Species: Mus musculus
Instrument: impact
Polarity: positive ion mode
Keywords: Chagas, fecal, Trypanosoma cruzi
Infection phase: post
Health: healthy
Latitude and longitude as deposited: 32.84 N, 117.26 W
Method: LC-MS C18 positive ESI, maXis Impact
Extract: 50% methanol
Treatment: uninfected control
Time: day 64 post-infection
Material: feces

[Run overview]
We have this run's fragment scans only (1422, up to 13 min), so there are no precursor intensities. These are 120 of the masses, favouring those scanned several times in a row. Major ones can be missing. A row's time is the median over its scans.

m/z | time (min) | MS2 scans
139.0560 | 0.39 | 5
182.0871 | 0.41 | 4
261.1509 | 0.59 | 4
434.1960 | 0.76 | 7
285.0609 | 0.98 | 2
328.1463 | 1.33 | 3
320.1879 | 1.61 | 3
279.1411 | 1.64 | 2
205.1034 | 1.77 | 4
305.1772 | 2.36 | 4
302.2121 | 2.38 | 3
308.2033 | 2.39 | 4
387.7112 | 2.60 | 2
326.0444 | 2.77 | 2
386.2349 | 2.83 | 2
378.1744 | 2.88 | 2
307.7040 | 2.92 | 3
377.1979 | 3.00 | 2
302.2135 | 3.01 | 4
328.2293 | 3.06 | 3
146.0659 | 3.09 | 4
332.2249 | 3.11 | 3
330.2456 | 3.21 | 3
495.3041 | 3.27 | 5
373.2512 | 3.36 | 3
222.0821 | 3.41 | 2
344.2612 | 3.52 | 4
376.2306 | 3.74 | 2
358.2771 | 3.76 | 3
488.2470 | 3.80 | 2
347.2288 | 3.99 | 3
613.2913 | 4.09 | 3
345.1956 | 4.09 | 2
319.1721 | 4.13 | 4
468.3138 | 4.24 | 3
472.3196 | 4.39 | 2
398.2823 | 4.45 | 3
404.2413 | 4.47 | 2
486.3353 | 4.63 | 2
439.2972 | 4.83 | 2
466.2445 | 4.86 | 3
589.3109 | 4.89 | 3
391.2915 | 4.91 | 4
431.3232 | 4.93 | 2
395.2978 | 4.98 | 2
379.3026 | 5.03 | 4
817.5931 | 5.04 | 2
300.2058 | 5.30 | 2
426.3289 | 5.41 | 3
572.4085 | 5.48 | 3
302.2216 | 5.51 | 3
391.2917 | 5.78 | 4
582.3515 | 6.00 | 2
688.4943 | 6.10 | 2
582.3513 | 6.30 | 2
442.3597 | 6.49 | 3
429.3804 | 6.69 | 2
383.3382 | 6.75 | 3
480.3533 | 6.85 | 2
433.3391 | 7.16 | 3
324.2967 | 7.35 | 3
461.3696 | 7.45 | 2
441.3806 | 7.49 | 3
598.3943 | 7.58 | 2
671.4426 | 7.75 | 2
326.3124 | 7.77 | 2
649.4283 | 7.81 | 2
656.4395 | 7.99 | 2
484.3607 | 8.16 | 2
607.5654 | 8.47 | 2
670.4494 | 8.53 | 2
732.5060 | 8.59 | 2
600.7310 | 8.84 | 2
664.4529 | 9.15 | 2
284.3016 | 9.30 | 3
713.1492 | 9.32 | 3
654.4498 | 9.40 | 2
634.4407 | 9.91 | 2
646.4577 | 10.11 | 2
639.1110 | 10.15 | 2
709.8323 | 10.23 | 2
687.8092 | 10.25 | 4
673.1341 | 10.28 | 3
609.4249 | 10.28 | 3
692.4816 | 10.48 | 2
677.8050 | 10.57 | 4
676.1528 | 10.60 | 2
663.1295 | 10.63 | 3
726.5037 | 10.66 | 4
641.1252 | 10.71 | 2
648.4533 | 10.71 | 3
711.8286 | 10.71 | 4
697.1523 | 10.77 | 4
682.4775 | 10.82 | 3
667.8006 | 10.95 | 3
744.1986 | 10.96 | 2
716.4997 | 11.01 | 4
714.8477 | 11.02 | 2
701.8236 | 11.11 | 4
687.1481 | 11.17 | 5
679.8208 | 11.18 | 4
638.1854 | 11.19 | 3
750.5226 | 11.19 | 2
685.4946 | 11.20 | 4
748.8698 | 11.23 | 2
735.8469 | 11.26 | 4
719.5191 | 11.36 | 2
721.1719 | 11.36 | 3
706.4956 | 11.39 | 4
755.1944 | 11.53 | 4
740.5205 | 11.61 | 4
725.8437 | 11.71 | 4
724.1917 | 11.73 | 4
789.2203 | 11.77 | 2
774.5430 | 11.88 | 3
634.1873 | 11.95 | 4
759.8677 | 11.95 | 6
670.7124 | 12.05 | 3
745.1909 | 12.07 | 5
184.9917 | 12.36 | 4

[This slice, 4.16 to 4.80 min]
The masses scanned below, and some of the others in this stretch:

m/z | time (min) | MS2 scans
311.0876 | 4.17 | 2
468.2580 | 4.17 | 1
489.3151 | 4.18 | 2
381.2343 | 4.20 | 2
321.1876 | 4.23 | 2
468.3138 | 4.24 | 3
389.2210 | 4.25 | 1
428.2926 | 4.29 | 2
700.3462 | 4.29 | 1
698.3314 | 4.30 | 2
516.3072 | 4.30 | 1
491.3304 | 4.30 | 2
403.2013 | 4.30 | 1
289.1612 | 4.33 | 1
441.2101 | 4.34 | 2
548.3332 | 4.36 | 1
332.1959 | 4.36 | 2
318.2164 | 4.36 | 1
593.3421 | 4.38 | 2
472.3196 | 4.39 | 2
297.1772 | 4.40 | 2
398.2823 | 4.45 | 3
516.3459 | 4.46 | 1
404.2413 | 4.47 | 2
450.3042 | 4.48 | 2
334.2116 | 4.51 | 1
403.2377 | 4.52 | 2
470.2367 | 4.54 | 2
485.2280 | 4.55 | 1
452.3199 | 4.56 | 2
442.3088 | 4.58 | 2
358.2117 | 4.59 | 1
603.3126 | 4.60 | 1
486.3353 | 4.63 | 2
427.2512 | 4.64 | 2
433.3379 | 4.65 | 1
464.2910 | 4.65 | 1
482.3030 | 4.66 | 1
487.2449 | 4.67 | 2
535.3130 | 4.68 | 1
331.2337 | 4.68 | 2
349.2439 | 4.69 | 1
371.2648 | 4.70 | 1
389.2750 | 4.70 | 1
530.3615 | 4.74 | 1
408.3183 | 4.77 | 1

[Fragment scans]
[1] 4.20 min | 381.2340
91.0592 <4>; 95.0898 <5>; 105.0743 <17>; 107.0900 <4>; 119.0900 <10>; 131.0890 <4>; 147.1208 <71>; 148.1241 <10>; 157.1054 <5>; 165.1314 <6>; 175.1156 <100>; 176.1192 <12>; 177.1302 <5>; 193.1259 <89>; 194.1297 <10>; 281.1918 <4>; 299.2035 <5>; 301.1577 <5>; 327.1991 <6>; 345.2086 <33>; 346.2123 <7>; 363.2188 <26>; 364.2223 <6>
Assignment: Formula candidates: C18H37O6S+, score 0.22.

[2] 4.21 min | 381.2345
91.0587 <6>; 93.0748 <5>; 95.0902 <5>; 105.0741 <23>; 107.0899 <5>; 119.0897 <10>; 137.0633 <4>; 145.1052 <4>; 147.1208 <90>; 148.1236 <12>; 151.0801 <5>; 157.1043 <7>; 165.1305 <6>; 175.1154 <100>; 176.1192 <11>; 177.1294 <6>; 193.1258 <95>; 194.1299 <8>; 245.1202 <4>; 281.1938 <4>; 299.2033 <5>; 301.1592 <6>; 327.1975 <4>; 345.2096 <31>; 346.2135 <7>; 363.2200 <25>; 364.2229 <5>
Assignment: Formula candidates: C18H37O6S+, score 0.25; C19H33N4O2S+, score 0.14.

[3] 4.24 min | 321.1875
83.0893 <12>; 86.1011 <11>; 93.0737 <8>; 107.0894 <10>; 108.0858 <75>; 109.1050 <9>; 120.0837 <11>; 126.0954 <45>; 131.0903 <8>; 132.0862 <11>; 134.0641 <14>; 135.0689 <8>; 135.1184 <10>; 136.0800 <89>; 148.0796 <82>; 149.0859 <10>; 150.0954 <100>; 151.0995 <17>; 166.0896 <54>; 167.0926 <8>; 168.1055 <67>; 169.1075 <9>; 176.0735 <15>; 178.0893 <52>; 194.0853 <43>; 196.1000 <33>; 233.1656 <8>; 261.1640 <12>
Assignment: Formula candidates: C14H29N2O4S+, score 0.36.

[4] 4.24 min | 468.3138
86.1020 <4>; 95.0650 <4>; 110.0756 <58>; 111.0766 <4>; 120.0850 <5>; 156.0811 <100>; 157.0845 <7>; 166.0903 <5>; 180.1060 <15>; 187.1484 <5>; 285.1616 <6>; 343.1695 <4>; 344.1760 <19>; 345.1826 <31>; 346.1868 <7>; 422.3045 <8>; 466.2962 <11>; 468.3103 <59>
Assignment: Tentative composition C24H42N3O6+. This scan alone may not settle the call.

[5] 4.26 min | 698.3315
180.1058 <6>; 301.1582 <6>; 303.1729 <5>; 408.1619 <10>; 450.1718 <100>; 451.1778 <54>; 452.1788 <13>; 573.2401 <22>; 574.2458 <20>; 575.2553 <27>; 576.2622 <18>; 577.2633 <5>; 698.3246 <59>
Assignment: Tentative composition C35H48N5O8S+. This scan alone may not settle the call.
Assigned peaks: 698.3246 = C35H48N5O8S+ precursor | 180.1058 = C7H18NO2S+

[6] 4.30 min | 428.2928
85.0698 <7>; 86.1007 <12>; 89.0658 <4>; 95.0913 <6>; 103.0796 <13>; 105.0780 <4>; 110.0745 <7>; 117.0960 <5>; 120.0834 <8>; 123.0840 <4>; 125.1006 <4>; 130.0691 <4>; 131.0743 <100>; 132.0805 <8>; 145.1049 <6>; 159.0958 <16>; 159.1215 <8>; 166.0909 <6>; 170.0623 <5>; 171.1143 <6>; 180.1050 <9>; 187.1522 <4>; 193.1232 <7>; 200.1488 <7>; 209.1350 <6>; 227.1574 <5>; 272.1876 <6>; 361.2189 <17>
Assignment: Tentative composition C25H38N3O3+.
Assigned peaks: 227.1574 = C15H19N2+ | 209.1350 = C16H17+ | 193.1232 = C12H17O2+ | 171.1143 = C8H15N2O2+ | 170.0623 = C11H8NO+

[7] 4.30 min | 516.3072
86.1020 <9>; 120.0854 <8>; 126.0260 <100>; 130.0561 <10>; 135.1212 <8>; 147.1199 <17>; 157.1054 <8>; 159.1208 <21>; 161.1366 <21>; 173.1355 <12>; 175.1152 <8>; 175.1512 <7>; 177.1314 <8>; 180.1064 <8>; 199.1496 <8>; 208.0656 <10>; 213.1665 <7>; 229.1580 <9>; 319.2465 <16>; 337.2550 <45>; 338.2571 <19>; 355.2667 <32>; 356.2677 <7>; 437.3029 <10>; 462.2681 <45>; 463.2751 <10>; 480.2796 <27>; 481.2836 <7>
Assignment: Ion formula C26H46NO7S+; adduct and structure open. Class: Steroids and steroid derivatives.
Assigned peaks: 480.2796 = C26H42NO5S+ (2 H2O lost) | 463.2751 = C23H43O7S+ (C3H3N lost) | 462.2681 = C26H40NO4S+ (3 H2O lost) | 229.1580 = C16H21O+ | 208.0656 = C7H14NO4S+ | 199.1496 = C15H19+ | 180.1064 = C7H18NO2S+ | 177.1314 = C9H21OS+ | 175.1512 = C10H23S+ | 175.1152 = C9H19OS+ | 173.1355 = C10H21S+ | 161.1366 = C9H21S+ | 159.1208 = C9H19S+ | 157.1054 = C9H17S+ | 147.1199 = C8H19S+ | 120.0854 = C5H14NS+

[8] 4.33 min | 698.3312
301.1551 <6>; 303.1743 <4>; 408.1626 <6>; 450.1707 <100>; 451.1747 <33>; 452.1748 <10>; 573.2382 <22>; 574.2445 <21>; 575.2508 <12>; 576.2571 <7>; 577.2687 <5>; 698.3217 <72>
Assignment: Likely formula C35H47N5O8S ([M+H]+, ion C35H48N5O8S+).
Structure candidates for C35H47N5O8S [M+H]+, most likely first: 15% C=CC1=C(C)C(Cc2[nH]c(Cc3[nH]c(CC4NC(=O)C(CC)=C4C)c(C)c3CCC(=O)O)c(CCC(=O)NCCS(=O)(=O)O)c2C)NC1=O (in silico) | 85% other

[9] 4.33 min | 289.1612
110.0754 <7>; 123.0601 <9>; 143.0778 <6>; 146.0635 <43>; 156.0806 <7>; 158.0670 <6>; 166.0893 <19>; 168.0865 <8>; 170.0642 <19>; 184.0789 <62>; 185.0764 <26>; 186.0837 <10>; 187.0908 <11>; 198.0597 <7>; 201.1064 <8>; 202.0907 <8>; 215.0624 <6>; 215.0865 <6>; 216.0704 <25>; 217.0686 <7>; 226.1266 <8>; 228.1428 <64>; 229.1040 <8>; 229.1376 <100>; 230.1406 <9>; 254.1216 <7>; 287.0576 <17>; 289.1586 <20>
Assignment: Formula candidates: C13H25N2O3S+, score 0.42.

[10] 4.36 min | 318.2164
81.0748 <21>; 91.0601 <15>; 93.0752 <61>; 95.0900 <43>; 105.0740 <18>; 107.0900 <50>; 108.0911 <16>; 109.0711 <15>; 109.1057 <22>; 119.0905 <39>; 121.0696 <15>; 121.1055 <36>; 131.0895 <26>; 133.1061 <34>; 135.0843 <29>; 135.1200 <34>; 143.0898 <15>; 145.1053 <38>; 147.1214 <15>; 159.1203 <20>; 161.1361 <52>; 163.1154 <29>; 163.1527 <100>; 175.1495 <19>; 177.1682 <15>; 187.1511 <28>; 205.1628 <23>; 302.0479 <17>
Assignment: No annotation.

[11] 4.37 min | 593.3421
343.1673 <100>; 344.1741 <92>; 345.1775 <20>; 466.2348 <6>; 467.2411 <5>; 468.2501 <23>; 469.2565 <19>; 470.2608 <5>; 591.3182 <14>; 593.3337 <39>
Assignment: Likely formula C33H44N4O6 ([M+H]+, ion C33H45N4O6+).
Assigned peaks: 593.3337 = C33H45N4O6+ precursor | 468.2501 = C26H34N3O5+ (C7H11NO lost) | 466.2348 = C26H32N3O5+ (C7H13NO lost) | 343.1673 = C19H23N2O4+
Structure candidates for C33H44N4O6 [M+H]+, most likely first: 12% CCC1=C(C)C(=O)NC1CC1=NC(=Cc2[nH]c(CC3NC(=O)C(CC)C3C)c(C)c2CCC(=O)O)C(CCC(=O)O)=C1C (in silico) | 4% CCC=C(C)C(Cc1[nH]c(C=C2N=C(CC3NC(=O)C(C)=C3CC)C(C)=C2CCC(=O)O)c(CCC(=O)O)c1C)NC=O | 84% other

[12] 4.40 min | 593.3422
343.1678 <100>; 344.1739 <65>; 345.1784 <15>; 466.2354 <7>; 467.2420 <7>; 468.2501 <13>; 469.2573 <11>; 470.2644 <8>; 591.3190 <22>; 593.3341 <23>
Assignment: Likely formula C33H44N4O6 ([M+H]+, ion C33H45N4O6+). Class: Tetrapyrroles and derivatives. This scan alone may not settle the call.
Assigned peaks: 593.3341 = C33H45N4O6+ precursor | 470.2644 = C26H36N3O5+ (C7H9NO lost) | 469.2573 = C28H37O6+ (C5H8N4 lost) | 468.2501 = C26H34N3O5+ (C7H11NO lost) | 467.2420 = C28H35O6+ (C5H10N4 lost) | 466.2354 = C26H32N3O5+ (C7H13NO lost) | 343.1678 = C19H23N2O4+
Structure candidates for C33H44N4O6 [M+H]+, most likely first: 10% CCC1=C(C)C(=O)NC1CC1=NC(=Cc2[nH]c(CC3NC(=O)C(CC)C3C)c(C)c2CCC(=O)O)C(CCC(=O)O)=C1C (in silico) | 3% CCC=C(C)C(Cc1[nH]c(C=C2N=C(CC3NC(=O)C(C)=C3CC)C(C)=C2CCC(=O)O)c(CCC(=O)O)c1C)NC=O | 87% other

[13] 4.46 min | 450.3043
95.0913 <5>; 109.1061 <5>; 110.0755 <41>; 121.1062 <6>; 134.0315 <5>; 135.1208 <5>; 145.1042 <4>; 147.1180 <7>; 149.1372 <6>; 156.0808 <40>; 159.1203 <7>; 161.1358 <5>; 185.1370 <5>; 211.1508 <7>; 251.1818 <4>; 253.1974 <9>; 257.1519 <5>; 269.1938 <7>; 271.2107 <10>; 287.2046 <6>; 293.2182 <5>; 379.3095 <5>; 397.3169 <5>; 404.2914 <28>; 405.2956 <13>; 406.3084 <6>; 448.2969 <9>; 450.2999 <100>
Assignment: Unknown.

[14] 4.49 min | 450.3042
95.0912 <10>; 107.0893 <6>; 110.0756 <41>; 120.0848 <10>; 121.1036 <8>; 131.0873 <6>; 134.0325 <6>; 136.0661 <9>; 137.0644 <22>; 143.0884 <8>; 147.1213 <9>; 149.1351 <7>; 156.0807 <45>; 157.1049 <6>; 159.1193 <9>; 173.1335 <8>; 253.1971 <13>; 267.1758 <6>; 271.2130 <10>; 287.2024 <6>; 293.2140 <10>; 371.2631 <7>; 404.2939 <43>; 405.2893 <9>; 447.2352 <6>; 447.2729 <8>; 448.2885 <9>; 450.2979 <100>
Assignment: Unassigned.

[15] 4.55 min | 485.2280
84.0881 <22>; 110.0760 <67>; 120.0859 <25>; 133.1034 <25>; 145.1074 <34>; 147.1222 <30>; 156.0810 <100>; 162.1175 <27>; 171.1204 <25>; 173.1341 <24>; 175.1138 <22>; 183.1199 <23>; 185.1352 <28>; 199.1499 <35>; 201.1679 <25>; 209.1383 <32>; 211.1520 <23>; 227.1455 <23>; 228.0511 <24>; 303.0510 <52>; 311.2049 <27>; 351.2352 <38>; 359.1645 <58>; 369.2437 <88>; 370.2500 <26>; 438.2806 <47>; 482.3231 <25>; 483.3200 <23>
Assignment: Tentative composition C24H38O8P+. This scan alone may not settle the call. Much of the strong signal is not assigned to this ion.

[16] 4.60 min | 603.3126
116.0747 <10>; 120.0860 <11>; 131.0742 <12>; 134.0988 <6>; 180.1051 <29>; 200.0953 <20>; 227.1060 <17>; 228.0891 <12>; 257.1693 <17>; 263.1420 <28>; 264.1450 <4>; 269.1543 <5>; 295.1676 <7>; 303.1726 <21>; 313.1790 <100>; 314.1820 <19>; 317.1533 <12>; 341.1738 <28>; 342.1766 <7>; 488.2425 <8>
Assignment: Tentative composition C30H43N4O9+.
Assigned peaks: 488.2425 = C25H34N3O7+ (C5H9NO2 lost) | 303.1726 = C17H23N2O3+ | 295.1676 = C15H23N2O4+ | 269.1543 = C18H21O2+ | 263.1420 = C14H19N2O3+ | 228.0891 = C10H14NO5+

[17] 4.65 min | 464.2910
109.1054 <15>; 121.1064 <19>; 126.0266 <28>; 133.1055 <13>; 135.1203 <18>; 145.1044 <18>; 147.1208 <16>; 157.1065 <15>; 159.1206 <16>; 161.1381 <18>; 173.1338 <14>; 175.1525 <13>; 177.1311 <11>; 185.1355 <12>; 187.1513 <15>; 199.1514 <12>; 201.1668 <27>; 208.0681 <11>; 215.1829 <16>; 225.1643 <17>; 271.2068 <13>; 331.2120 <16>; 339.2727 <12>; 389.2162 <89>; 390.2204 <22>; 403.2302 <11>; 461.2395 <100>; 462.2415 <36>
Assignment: No annotation.

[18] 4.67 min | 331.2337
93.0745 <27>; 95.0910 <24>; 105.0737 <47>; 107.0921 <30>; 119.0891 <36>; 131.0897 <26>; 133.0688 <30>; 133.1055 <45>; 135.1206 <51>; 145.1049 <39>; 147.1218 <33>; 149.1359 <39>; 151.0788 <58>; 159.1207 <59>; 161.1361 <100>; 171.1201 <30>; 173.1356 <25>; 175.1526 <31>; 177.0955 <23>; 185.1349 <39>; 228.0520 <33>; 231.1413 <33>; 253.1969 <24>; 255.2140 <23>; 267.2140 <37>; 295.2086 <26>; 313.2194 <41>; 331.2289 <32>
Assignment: Formula candidates: C18H35O3S+, score 0.08.

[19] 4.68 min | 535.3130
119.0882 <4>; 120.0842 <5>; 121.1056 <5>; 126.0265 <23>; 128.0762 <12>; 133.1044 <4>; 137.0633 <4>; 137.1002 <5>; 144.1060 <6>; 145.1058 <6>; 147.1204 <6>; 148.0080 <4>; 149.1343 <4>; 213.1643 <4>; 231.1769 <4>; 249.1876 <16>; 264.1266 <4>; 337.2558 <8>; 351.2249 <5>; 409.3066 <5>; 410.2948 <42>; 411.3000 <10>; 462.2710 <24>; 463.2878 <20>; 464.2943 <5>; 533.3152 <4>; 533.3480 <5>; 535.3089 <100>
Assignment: Tentative composition C25H47N2O8S+.
Assigned peaks: 535.3089 = C25H47N2O8S+ precursor | 463.2878 = C22H43N2O6S+ (C3H4O2 lost) | 409.3066 = C23H41N2O4+ (C2H6O4S lost) | 231.1769 = C16H23O+ | 213.1643 = C16H21+ | 149.1343 = C11H17+ | 148.0080 = C4H6NO3S+ | 147.1204 = C8H19S+ | 145.1058 = C8H17S+ | 137.0633 = C5H13O2S+ | 133.1044 = C7H17S+ | 120.0842 = C5H14NS+ | 119.0882 = C6H15S+
Structure candidates for C25H46N2O8S [M+H]+, most likely first: 18% C[N+](C)(C)CC(CC(=O)[O-])OC(=O)CCCCCCCC=CCCCCCC(=O)NCCS(=O)(=O)O (in silico) | 82% other

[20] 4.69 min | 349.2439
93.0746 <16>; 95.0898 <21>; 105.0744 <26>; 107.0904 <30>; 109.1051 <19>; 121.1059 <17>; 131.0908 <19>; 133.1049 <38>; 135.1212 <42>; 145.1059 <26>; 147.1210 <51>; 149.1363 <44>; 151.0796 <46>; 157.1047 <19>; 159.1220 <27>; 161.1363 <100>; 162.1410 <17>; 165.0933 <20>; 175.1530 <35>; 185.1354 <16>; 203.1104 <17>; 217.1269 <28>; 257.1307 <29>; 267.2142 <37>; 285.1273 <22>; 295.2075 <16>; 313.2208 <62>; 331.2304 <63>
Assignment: Formula candidates: C18H37O4S+, score 0.66. The first would be C18H36O4S as [M+H]+. If C18H37O4S+: assigned ions: 331.2304 C18H35O3S+, 313.2208 C18H33O2S+, 267.2142 C17H31S+, 217.1269 C11H21O2S+, 203.1104 C10H19O2S+, 185.1354 C11H21S+, 175.1530 C10H23S+, 165.0933 C10H13O2+, 161.1363 C9H21S+, 159.1220 C9H19S+, 157.1047 C9H17S+, 151.0796 C6H15O2S+, 147.1210 C8H19S+, 145.1059 C8H17S+, 133.1049 C7H17S+, 131.0908 C7H15S+, 105.0744 C5H13S+. Losses from the precursor: 2 H2O to 313.2208.

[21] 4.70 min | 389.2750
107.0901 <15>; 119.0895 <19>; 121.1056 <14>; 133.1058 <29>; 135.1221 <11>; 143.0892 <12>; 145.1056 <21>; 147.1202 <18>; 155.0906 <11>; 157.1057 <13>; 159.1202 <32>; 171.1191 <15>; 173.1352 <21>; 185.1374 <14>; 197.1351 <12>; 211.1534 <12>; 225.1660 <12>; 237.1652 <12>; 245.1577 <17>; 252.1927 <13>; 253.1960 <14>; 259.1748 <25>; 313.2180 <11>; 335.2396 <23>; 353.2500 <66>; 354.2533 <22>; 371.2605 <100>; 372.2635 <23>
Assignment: Formula candidates: C21H41O4S+, score 0.21.

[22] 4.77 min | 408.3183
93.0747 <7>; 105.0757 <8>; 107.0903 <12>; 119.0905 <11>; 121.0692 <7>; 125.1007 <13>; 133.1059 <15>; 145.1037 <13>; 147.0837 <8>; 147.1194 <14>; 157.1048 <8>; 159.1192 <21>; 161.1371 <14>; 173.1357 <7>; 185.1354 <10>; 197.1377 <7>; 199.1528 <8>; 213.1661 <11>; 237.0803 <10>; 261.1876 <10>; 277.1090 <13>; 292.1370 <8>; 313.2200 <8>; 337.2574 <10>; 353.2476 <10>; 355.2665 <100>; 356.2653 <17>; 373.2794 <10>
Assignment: Losses from the precursor: H2O + NH3 to 373.2794.

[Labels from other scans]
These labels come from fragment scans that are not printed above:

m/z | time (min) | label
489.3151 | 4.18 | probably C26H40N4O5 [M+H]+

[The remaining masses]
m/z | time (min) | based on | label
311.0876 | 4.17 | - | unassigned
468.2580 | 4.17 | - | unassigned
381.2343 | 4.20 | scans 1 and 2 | unassigned
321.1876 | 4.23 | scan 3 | unassigned
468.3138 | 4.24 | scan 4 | tentatively C24H42N3O6+
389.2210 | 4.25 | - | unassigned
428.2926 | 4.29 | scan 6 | tentatively C25H38N3O3+
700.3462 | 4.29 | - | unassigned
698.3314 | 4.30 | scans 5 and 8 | probably C35H47N5O8S [M+H]+
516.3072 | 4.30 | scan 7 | C26H46NO7S+
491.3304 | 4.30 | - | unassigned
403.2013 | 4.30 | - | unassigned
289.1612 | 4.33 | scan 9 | unassigned
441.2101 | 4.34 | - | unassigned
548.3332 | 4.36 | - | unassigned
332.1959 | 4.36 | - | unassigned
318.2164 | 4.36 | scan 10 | unassigned
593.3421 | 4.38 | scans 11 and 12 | probably C33H44N4O6 [M+H]+
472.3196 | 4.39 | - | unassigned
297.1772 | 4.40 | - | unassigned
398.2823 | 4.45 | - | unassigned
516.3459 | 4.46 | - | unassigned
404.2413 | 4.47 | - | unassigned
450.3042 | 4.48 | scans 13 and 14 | unassigned
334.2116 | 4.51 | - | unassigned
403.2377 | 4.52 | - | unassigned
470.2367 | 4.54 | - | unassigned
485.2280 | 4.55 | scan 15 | tentatively C24H38O8P+ (the spectrum may be mixed)
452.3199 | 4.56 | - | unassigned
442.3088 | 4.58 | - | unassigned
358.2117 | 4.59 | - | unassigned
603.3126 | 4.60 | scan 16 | tentatively C30H43N4O9+
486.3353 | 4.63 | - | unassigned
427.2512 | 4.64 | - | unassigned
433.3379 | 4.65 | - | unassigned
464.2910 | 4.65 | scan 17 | unassigned
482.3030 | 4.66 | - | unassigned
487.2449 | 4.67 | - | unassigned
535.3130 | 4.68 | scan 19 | tentatively C25H47N2O8S+
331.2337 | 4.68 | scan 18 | unassigned
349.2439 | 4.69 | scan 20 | unassigned
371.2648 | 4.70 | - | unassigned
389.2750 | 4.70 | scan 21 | unassigned
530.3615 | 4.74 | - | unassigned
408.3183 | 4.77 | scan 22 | unassigned